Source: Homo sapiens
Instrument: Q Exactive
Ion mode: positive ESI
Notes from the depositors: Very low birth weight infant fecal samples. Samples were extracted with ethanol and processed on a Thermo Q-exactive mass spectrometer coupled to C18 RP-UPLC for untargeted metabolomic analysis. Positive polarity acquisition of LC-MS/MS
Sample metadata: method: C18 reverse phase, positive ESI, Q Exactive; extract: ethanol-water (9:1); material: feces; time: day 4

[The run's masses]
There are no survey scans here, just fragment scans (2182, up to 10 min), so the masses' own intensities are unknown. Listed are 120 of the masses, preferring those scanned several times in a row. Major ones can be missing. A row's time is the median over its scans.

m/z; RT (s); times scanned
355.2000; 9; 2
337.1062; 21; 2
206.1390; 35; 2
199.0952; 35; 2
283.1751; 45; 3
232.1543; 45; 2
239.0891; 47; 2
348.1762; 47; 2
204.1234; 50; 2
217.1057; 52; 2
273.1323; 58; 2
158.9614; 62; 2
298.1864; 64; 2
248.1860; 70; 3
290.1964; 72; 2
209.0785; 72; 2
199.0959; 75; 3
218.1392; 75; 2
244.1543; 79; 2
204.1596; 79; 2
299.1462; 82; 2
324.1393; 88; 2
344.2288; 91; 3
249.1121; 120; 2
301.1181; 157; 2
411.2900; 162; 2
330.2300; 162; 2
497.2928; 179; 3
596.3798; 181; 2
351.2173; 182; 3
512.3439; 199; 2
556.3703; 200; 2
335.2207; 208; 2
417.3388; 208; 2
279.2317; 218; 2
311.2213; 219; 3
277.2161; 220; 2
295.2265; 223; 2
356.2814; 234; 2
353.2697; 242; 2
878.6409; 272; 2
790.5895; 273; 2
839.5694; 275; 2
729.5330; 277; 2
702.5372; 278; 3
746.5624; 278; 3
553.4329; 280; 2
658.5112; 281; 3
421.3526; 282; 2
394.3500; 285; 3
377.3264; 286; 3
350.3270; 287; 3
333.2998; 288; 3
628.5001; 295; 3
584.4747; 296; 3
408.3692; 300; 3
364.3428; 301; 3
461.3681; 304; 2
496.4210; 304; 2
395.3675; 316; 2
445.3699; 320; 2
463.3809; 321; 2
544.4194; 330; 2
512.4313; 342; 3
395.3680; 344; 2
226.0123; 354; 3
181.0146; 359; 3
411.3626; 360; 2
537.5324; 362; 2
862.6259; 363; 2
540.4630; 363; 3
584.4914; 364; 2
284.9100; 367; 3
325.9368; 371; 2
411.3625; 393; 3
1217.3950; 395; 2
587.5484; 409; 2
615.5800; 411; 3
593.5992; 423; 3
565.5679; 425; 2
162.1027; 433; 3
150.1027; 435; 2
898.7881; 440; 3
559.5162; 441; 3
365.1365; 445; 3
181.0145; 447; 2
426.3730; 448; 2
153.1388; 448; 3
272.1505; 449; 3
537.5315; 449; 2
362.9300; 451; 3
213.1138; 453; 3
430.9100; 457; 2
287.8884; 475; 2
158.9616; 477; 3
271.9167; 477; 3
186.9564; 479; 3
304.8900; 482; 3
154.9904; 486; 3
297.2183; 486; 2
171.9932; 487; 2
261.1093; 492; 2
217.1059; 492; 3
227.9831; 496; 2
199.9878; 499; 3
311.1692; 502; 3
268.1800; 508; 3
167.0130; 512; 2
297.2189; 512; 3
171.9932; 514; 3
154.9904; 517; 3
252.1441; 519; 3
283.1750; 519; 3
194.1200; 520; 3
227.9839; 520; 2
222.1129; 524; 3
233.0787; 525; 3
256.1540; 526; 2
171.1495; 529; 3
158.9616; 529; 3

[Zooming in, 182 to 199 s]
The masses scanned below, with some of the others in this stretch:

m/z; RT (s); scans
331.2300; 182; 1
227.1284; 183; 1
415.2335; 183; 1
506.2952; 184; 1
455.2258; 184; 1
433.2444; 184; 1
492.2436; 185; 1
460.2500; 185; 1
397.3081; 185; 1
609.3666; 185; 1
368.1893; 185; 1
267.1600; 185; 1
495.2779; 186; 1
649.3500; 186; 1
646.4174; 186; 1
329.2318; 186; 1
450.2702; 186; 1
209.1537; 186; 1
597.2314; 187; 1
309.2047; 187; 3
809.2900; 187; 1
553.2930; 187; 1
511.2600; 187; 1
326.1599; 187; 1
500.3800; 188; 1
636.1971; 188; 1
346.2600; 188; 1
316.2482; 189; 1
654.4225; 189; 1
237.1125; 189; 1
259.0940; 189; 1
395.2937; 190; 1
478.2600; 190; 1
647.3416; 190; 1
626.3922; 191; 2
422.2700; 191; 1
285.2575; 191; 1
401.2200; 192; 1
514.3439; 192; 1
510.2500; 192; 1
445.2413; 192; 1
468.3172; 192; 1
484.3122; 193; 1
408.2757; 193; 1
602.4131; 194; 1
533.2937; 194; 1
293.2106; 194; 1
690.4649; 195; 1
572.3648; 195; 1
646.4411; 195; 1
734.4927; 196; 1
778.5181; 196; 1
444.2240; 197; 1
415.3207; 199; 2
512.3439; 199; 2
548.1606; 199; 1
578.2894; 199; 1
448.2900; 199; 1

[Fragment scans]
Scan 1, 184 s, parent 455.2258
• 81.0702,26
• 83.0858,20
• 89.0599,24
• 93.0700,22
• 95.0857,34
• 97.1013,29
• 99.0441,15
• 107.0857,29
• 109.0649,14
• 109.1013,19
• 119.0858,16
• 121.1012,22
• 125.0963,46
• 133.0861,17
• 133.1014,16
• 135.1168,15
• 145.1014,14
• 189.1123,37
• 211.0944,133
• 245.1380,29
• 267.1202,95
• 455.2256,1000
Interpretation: Ion formula probably C21H36NaO9+.
Annotated peaks:
  81.0702 C6H9+
  83.0858 C6H11+
  89.0599 C4H9O2+
  93.0700 C7H9+
  95.0857 C7H11+
  97.1013 C7H13+
  99.0441 C5H7O2+
  107.0857 C8H11+
  109.0649 C7H9O+
  109.1013 C8H13+
  119.0858 C9H11+
  121.1012 C9H13+
  125.0963 C8H13O+
  133.0861 C6H13O3+
  133.1014 C10H13+
  135.1168 C10H15+
  145.1014 C11H13+
  189.1123 C9H17O4+
  211.0944 C9H16NaO4+
  245.1380 C12H21O5+
  267.1202 C12H20NaO5+
  455.2256 C21H36NaO9+ (precursor)

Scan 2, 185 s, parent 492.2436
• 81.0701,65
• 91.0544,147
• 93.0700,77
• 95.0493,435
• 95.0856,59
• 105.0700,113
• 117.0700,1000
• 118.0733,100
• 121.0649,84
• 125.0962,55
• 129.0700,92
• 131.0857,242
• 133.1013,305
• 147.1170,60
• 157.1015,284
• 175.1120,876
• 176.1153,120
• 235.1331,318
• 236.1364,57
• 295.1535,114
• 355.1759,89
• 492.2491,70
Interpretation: C22H38NO11+; most likely C22H34O11 as [M+NH4]+. No structure assigned.
Annotated peaks:
  81.0701 C6H9+
  91.0544 C7H7+
  93.0700 C7H9+
  95.0493 C6H7O+
  95.0856 C7H11+
  105.0700 C8H9+
  117.0700 C9H9+
  121.0649 C8H9O+
  125.0962 C8H13O+
  129.0700 C10H9+
  131.0857 C10H11+
  133.1013 C10H13+
  147.1170 C11H15+
  157.1015 C12H13+
  175.1120 C12H15O+
  235.1331 C14H19O3+
  295.1535 C16H23O5+
  355.1759 C18H27O7+
  492.2491 C22H38NO11+ (precursor)

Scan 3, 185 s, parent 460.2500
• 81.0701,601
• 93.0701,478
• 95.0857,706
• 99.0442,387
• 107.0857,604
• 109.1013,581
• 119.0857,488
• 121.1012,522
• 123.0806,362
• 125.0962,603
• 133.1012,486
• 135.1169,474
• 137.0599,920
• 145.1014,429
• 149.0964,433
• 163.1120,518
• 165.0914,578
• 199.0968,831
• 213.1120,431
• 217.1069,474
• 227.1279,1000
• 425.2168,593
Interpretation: By mass alone: 149.0964 C10H13O+, 145.1014 C11H13+, 135.1169 C10H15+, 133.1012 C10H13+, 121.1012 C9H13+, 119.0857 C9H11+, 109.1013 C8H13+, 107.0857 C8H11+, 95.0857 C7H11+, 93.0701 C7H9+, 81.0701 C6H9+. Tentative formulas, best first: C29H34NO4+, score 0.40.

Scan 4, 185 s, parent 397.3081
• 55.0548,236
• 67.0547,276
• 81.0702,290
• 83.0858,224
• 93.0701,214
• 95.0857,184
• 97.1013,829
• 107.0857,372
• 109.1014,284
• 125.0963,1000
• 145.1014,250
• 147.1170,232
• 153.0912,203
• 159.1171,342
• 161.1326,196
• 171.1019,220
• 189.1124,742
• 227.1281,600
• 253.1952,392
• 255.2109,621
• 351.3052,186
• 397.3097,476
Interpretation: The ion is C27H41O2+.
Annotated peaks:
  55.0548 C4H7+
  67.0547 C5H7+
  81.0702 C6H9+
  83.0858 C6H11+
  93.0701 C7H9+
  95.0857 C7H11+
  97.1013 C7H13+
  107.0857 C8H11+
  109.1014 C8H13+
  125.0963 C8H13O+
  145.1014 C11H13+
  147.1170 C11H15+
  153.0912 C9H13O2+
  159.1171 C12H15+
  161.1326 C12H17+
  253.1952 C19H25+
  255.2109 C19H27+
  351.3052 C26H39+
  397.3097 C27H41O2+ (precursor)

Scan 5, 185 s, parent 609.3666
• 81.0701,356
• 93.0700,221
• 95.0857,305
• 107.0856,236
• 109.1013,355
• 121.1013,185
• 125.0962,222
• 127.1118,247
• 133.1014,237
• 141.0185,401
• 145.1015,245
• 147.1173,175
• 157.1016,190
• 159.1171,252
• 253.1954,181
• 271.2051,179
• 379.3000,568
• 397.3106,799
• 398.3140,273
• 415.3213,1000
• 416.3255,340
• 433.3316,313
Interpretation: C33H53O10+; most likely C33H52O10 as [M+H]+. No structure assigned. A better scan would help confirm this.
Annotated peaks:
  81.0701 C6H9+
  93.0700 C7H9+
  95.0857 C7H11+
  107.0856 C8H11+
  109.1013 C8H13+
  121.1013 C9H13+
  125.0962 C8H13O+
  127.1118 C8H15O+
  133.1014 C10H13+
  141.0185 C6H5O4+
  145.1015 C11H13+
  147.1173 C11H15+
  157.1016 C12H13+
  159.1171 C12H15+
  253.1954 C19H25+
  271.2051 C19H27O+
  379.3000 C27H39O+
  397.3106 C27H41O2+
  415.3213 C27H43O3+
  433.3316 C27H45O4+

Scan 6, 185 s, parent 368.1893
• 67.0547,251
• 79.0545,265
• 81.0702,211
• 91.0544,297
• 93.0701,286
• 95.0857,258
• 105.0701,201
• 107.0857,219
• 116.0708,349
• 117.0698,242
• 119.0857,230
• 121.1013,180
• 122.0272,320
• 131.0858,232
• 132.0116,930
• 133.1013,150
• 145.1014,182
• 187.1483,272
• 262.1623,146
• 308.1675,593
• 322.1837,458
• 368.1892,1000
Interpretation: C19H30NO4S+; most likely C19H29NO4S as [M+H]+. No structure assigned.
Annotated peaks:
  67.0547 C5H7+
  79.0545 C6H7+
  81.0702 C6H9+
  91.0544 C7H7+
  93.0701 C7H9+
  95.0857 C7H11+
  105.0701 C8H9+
  107.0857 C8H11+
  116.0708 C5H10NO2+
  117.0698 C9H9+
  119.0857 C9H11+
  121.1013 C9H13+
  122.0272 C3H8NO2S+
  131.0858 C10H11+
  132.0116 C4H6NO2S+
  133.1013 C10H13+
  145.1014 C11H13+
  187.1483 C14H19+
  262.1623 C16H24NS+
  308.1675 C17H26NO2S+
  322.1837 C18H28NO2S+
  368.1892 C19H30NO4S+ (precursor)

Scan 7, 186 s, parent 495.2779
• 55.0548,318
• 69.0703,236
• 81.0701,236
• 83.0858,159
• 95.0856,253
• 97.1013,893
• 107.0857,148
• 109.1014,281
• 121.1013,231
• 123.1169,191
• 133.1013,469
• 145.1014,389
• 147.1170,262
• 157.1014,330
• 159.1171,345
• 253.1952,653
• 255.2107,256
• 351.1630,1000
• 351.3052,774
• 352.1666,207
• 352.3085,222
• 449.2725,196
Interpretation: Losses from the precursor: CH2O2 to 449.2725. Tentative formulas, best first: C27H43O6S+, score 0.81; C30H40ClN2O2+, score 0.09. Under C27H43O6S+: assigned ions: 449.2725 C26H41O4S+, 351.3052 C26H39+, 351.1630 C19H27O4S+, 255.2107 C19H27+, 253.1952 C19H25+, 159.1171 C12H15+, 157.1014 C12H13+, 147.1170 C11H15+, 145.1014 C11H13+, 133.1013 C10H13+, 123.1169 C9H15+, 121.1013 C9H13+, 109.1014 C8H13+, 107.0857 C8H11+, 97.1013 C7H13+, 95.0856 C7H11+, 83.0858 C6H11+, 81.0701 C6H9+, 69.0703 C5H9+, 55.0548 C4H7+. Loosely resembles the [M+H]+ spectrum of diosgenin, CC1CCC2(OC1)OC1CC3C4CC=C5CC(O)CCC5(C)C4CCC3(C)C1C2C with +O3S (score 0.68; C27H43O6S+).

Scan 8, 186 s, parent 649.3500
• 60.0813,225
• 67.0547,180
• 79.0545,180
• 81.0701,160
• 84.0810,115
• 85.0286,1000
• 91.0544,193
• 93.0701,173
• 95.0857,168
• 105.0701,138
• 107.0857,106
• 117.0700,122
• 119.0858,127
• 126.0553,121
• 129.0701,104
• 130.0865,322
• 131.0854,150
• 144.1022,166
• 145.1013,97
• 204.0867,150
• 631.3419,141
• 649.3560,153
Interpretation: Losses from the precursor: H2O to 631.3419. By mass alone: 145.1013 C11H13+, 144.1022 C7H14NO2+, 131.0854 C10H11+, 129.0701 C10H9+, 126.0553 C6H8NO2+, 119.0858 C9H11+, 117.0700 C9H9+, 107.0857 C8H11+, 105.0701 C8H9+, 95.0857 C7H11+, 93.0701 C7H9+, 91.0544 C7H7+, 85.0286 C4H5O2+, 84.0810 C5H10N+, 81.0701 C6H9+, 79.0545 C6H7+, 67.0547 C5H7+, 60.0813 C3H10N+. Tentative formulas, best first: C37H49N2O8+, score 0.27.

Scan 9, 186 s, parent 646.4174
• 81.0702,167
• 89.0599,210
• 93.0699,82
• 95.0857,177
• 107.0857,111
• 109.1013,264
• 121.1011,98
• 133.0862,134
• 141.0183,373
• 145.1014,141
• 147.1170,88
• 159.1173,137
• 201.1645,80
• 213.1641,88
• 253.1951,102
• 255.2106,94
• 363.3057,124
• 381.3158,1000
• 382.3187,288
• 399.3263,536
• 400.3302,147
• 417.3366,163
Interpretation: C33H60NO11+; most likely C33H56O11 as [M+NH4]+. No structure assigned.

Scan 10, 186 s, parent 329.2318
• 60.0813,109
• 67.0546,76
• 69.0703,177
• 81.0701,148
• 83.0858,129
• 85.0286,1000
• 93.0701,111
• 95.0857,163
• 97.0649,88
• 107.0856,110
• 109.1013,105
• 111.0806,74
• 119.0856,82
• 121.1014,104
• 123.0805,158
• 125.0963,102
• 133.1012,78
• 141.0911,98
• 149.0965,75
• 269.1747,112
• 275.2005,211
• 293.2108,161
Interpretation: Ion formula probably C18H33O5+.
Annotated peaks:
  67.0546 C5H7+
  69.0703 C5H9+
  81.0701 C6H9+
  83.0858 C6H11+
  85.0286 C4H5O2+
  93.0701 C7H9+
  95.0857 C7H11+
  97.0649 C6H9O+
  107.0856 C8H11+
  109.1013 C8H13+
  111.0806 C7H11O+
  119.0856 C9H11+
  121.1014 C9H13+
  123.0805 C8H11O+
  125.0963 C8H13O+
  133.1012 C10H13+
  141.0911 C8H13O2+
  149.0965 C10H13O+
  269.1747 C15H25O4+
  275.2005 C18H27O2+
  293.2108 C18H29O3+

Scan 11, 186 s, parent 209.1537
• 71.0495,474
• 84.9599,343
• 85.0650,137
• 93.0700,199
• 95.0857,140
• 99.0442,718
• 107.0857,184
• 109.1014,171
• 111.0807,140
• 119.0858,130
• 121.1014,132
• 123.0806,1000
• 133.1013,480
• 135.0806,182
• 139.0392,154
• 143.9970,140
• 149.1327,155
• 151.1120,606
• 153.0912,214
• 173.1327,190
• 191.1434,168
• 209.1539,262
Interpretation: C13H21O2+; most likely C13H20O2 as [M+H]+. No structure assigned.
Structure candidates for C13H20O2 [M+H]+, most likely first:
  CC(=O)C=CC12OC1(C)CCCC2(C)C (0.11)
  3,5,5-trimethyl-4-(3-oxobutyl)cyclohex-2-en-1-one, CC(=O)CCC1C(C)=CC(=O)CC1(C)C (0.09)
  not listed (0.80)
Annotated peaks:
  71.0495 C4H7O+
  85.0650 C5H9O+
  93.0700 C7H9+
  95.0857 C7H11+
  99.0442 C5H7O2+
  107.0857 C8H11+
  109.1014 C8H13+
  111.0807 C7H11O+
  119.0858 C9H11+
  121.1014 C9H13+
  123.0806 C8H11O+
  133.1013 C10H13+
  135.0806 C9H11O+
  149.1327 C11H17+
  151.1120 C10H15O+
  153.0912 C9H13O2+
  173.1327 C13H17+
  191.1434 C13H19O+
  209.1539 C13H21O2+ (precursor)

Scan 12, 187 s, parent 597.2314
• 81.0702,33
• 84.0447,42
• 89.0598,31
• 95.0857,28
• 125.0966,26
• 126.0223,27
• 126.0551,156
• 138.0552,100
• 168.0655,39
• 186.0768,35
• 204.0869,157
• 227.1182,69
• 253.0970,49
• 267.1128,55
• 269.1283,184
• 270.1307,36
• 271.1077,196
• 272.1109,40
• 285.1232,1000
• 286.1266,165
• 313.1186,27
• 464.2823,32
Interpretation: Tentative formulas, best first: C27H37N2O13+, score 0.14.

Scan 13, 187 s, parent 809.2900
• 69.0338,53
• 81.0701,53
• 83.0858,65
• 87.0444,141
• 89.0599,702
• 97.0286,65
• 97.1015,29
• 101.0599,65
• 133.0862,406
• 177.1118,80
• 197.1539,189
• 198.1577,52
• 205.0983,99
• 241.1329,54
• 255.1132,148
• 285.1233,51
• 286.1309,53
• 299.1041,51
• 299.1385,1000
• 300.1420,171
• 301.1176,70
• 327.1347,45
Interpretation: By mass alone: 89.0599 C4H9O2+, 87.0444 C4H7O2+, 83.0858 C6H11+, 81.0701 C6H9+, 69.0338 C4H5O+.

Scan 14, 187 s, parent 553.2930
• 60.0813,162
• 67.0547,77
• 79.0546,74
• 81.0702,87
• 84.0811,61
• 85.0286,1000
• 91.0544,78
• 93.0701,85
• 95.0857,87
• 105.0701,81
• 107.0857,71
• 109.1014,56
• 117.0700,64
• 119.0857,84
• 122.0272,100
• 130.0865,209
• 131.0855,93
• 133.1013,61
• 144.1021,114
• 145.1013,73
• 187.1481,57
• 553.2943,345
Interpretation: By mass alone: 145.1013 C11H13+, 133.1013 C10H13+, 131.0855 C10H11+, 119.0857 C9H11+, 117.0700 C9H9+, 109.1014 C8H13+, 107.0857 C8H11+, 105.0701 C8H9+, 95.0857 C7H11+, 93.0701 C7H9+, 91.0544 C7H7+, 85.0286 C4H5O2+, 84.0811 C5H10N+, 81.0702 C6H9+, 79.0546 C6H7+, 67.0547 C5H7+, 60.0813 C3H10N+.

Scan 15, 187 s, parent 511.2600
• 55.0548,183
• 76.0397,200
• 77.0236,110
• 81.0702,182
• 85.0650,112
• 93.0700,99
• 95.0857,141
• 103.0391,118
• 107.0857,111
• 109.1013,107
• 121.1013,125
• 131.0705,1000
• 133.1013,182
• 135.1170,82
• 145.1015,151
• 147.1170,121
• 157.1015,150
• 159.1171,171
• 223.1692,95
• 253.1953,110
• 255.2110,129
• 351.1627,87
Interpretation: By mass alone: 159.1171 C12H15+, 157.1015 C12H13+, 147.1170 C11H15+, 145.1015 C11H13+, 135.1170 C10H15+, 133.1013 C10H13+, 121.1013 C9H13+, 109.1013 C8H13+, 107.0857 C8H11+, 103.0391 C4H7O3+, 95.0857 C7H11+, 93.0700 C7H9+, 85.0650 C5H9O+, 81.0702 C6H9+, 77.0236 C2H5O3+, 76.0397 C2H6NO2+, 55.0548 C4H7+. Tentative formulas, best first: C32H35N2O4+, score 0.18.

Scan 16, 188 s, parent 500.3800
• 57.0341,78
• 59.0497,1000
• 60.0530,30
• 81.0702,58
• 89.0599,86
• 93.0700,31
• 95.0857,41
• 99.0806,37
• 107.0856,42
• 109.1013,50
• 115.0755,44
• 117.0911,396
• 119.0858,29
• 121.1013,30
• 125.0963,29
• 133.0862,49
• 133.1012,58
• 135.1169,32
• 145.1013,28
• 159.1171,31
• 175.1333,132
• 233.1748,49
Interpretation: [M+NH4]+ of C24H50O9; best candidate, uncertain: PPG (8), CC(O)COC(C)COC(C)COC(C)COC(C)COC(C)COC(C)COC(C)CO. Likely class: Organooxygen compounds.
Structure candidates for C24H50O9 [M+NH4]+, most likely first:
  PPG (8), CC(O)COC(C)COC(C)COC(C)COC(C)COC(C)COC(C)COC(C)CO (0.69)
  CC(O)COC(C)COC(C)COC(C)COCC(C)OCC(C)OCC(C)OCC(C)O (0.06)
  not listed (0.25)
Annotated peaks:
  57.0341 C3H5O+
  59.0497 C3H7O+
  81.0702 C6H9+
  89.0599 C4H9O2+
  95.0857 C7H11+
  107.0856 C8H11+
  109.1013 C8H13+
  115.0755 C6H11O2+
  117.0911 C6H13O2+
  133.0862 C6H13O3+
  133.1012 C10H13+
  175.1333 C9H19O3+
  233.1748 C12H25O4+

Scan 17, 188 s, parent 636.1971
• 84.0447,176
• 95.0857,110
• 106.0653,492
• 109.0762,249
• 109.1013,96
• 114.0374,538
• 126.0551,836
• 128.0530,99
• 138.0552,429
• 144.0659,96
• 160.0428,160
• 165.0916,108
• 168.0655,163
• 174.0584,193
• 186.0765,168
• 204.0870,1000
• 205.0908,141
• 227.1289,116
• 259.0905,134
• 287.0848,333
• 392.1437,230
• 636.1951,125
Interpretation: By mass alone: 144.0659 C6H10NO3+, 109.1013 C8H13+, 109.0762 C6H9N2+, 106.0653 C7H8N+, 95.0857 C7H11+, 84.0447 C4H6NO+.

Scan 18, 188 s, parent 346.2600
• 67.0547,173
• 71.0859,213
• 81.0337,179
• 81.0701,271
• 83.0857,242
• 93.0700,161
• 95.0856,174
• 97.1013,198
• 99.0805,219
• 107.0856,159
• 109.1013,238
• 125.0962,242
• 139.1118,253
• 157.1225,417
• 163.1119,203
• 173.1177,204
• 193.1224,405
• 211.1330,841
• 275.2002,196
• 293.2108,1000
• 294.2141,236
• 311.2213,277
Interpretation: C18H36NO5+; most likely C18H32O5 as [M+NH4]+. No structure assigned.
Annotated peaks:
  67.0547 C5H7+
  71.0859 C5H11+
  81.0337 C5H5O+
  81.0701 C6H9+
  83.0857 C6H11+
  93.0700 C7H9+
  95.0856 C7H11+
  97.1013 C7H13+
  99.0805 C6H11O+
  107.0856 C8H11+
  109.1013 C8H13+
  125.0962 C8H13O+
  139.1118 C9H15O+
  157.1225 C9H17O2+
  163.1119 C11H15O+
  173.1177 C9H17O3+
  275.2002 C18H27O2+
  293.2108 C18H29O3+
  311.2213 C18H31O4+

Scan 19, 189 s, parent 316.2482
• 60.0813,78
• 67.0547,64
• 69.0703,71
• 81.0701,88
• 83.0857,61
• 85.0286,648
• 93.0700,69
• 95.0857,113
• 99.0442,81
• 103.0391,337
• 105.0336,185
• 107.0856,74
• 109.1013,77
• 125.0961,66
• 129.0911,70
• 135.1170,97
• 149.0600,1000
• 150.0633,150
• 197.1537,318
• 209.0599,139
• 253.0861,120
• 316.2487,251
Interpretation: [M+H]+ of CAR 10:0, C17H33NO4 (rule-based lipid annotation). The spectrum gives chain length, not branching or attachment site.
Annotated peaks:
  60.0813 C3H10N+
  67.0547 C5H7+
  69.0703 C5H9+
  81.0701 C6H9+
  83.0857 C6H11+
  85.0286 C4H5O2+
  93.0700 C7H9+
  95.0857 C7H11+
  99.0442 C5H7O2+
  103.0391 C4H7O3+
  105.0336 C7H5O+
  107.0856 C8H11+
  109.1013 C8H13+
  125.0961 C8H13O+
  129.0911 C7H13O2+
  135.1170 C10H15+
  149.0600 C9H9O2+
  197.1537 C12H21O2+
  316.2487 C17H34NO4+ (precursor)

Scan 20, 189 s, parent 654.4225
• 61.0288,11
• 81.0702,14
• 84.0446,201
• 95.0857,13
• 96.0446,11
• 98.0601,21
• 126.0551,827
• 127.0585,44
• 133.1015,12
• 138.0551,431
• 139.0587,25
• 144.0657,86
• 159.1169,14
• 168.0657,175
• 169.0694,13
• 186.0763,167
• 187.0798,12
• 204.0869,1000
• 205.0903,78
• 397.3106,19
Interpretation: The ion is C35H60NO10+.
Annotated peaks:
  84.0446 C4H6NO+
  126.0551 C6H8NO2+
  138.0551 C7H8NO2+
  144.0657 C6H10NO3+
  168.0657 C8H10NO3+
  186.0763 C8H12NO4+
  204.0869 C8H14NO5+

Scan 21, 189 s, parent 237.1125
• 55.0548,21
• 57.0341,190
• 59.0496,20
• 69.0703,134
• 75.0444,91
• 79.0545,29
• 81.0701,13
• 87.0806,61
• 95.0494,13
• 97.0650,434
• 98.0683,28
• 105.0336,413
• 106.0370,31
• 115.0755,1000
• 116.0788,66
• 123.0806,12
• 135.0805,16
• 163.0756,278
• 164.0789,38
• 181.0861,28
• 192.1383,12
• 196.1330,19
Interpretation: C13H17O4+; most likely C13H16O4 as [M+H]+. No structure assigned.
Annotated peaks:
  57.0341 C3H5O+
  69.0703 C5H9+
  75.0444 C3H7O2+
  87.0806 C5H11O+
  97.0650 C6H9O+
  105.0336 C7H5O+
  115.0755 C6H11O2+
  163.0756 C10H11O2+

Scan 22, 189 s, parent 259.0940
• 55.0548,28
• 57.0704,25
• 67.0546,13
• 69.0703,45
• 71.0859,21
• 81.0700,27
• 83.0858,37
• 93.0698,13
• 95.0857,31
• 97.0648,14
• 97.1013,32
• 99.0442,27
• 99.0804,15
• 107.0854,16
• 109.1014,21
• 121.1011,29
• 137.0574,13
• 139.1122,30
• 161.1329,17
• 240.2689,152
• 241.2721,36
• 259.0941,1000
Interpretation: Comes out with scan 21, and together they fit one molecule, C13H16O4, as [M+H]+ there and [M+Na]+ here. So this ion is probably C13H16NaO4+.
Annotated peaks:
  55.0548 C4H7+
  57.0704 C4H9+
  67.0546 C5H7+
  69.0703 C5H9+
  71.0859 C5H11+
  81.0700 C6H9+
  83.0858 C6H11+
  93.0698 C7H9+
  95.0857 C7H11+
  97.0648 C6H9O+
  97.1013 C7H13+
  99.0442 C5H7O2+
  99.0804 C6H11O+
  107.0854 C8H11+
  109.1014 C8H13+
  121.1011 C9H13+
  137.0574 C6H10NaO2+
  139.1122 C9H15O+
  259.0941 C13H16NaO4+ (precursor)

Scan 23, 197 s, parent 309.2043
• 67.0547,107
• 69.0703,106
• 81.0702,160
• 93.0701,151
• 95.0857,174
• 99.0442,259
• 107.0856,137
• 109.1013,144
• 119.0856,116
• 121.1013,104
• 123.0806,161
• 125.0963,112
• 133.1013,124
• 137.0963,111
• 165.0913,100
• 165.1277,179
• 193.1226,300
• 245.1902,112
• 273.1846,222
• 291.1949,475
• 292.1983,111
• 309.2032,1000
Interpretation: Losses from the precursor: H2O to 291.1949. By mass alone: 133.1013 C10H13+, 121.1013 C9H13+, 119.0856 C9H11+, 109.1013 C8H13+, 107.0856 C8H11+, 95.0857 C7H11+, 93.0701 C7H9+, 81.0702 C6H9+, 69.0703 C5H9+, 67.0547 C5H7+. Tentative formulas, best first: C16H30NaO4+, score 0.14.

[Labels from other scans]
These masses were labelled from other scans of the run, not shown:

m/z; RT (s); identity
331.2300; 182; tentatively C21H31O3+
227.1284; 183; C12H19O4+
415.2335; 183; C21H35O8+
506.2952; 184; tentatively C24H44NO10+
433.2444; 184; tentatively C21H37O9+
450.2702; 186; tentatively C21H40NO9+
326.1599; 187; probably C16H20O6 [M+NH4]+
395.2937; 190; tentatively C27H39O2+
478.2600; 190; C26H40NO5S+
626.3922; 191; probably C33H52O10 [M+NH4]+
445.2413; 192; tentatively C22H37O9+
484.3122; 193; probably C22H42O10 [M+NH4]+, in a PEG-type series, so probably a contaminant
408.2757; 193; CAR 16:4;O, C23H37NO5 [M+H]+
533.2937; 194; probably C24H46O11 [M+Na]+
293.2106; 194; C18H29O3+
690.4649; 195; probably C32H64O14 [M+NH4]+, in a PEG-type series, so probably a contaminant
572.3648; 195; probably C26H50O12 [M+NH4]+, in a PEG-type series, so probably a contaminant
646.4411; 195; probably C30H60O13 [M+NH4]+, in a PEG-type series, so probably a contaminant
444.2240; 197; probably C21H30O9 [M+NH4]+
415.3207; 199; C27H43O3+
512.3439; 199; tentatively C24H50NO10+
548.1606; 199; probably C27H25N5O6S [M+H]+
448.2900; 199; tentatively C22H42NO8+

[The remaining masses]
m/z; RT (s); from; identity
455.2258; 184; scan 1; tentatively C21H36NaO9+
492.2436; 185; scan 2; probably C22H34O11 [M+NH4]+
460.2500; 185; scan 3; unknown
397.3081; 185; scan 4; C27H41O2+
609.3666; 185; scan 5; probably C33H52O10 [M+H]+
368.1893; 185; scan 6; probably C19H29NO4S [M+H]+
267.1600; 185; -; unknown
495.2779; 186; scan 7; unknown
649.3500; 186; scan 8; unknown
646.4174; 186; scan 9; probably C33H56O11 [M+NH4]+
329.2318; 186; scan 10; tentatively C18H33O5+
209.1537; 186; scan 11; probably C13H20O2 [M+H]+
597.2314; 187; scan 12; unknown
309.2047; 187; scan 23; unknown
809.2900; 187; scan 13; unknown
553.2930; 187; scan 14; unknown
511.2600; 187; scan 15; unknown
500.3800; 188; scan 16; tentatively PPG (8), C24H50O9 [M+NH4]+, usually a lab contaminant
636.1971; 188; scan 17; unknown
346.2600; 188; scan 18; probably C18H32O5 [M+NH4]+
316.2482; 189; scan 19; CAR 10:0, C17H33NO4 [M+H]+
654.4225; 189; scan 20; C35H60NO10+
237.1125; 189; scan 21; probably C13H16O4 [M+H]+
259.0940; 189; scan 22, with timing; probably [M+Na]+ of the molecule that gives 237.1125 (C13H16O4)
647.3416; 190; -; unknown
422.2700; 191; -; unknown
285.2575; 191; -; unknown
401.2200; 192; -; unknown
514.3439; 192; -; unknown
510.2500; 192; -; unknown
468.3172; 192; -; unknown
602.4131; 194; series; likely a PEG-type polymer or detergent, in a series with steps of C2H4O
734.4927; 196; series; likely a PEG-type polymer or detergent, in a series with steps of C2H4O
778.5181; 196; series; likely a PEG-type polymer or detergent, in a series with steps of C2H4O
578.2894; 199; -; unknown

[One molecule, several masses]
- At 189 s, 2 masses probably come from one molecule, C13H16O4: 237.1125 [M+H]+ and 259.0940 [M+Na]+.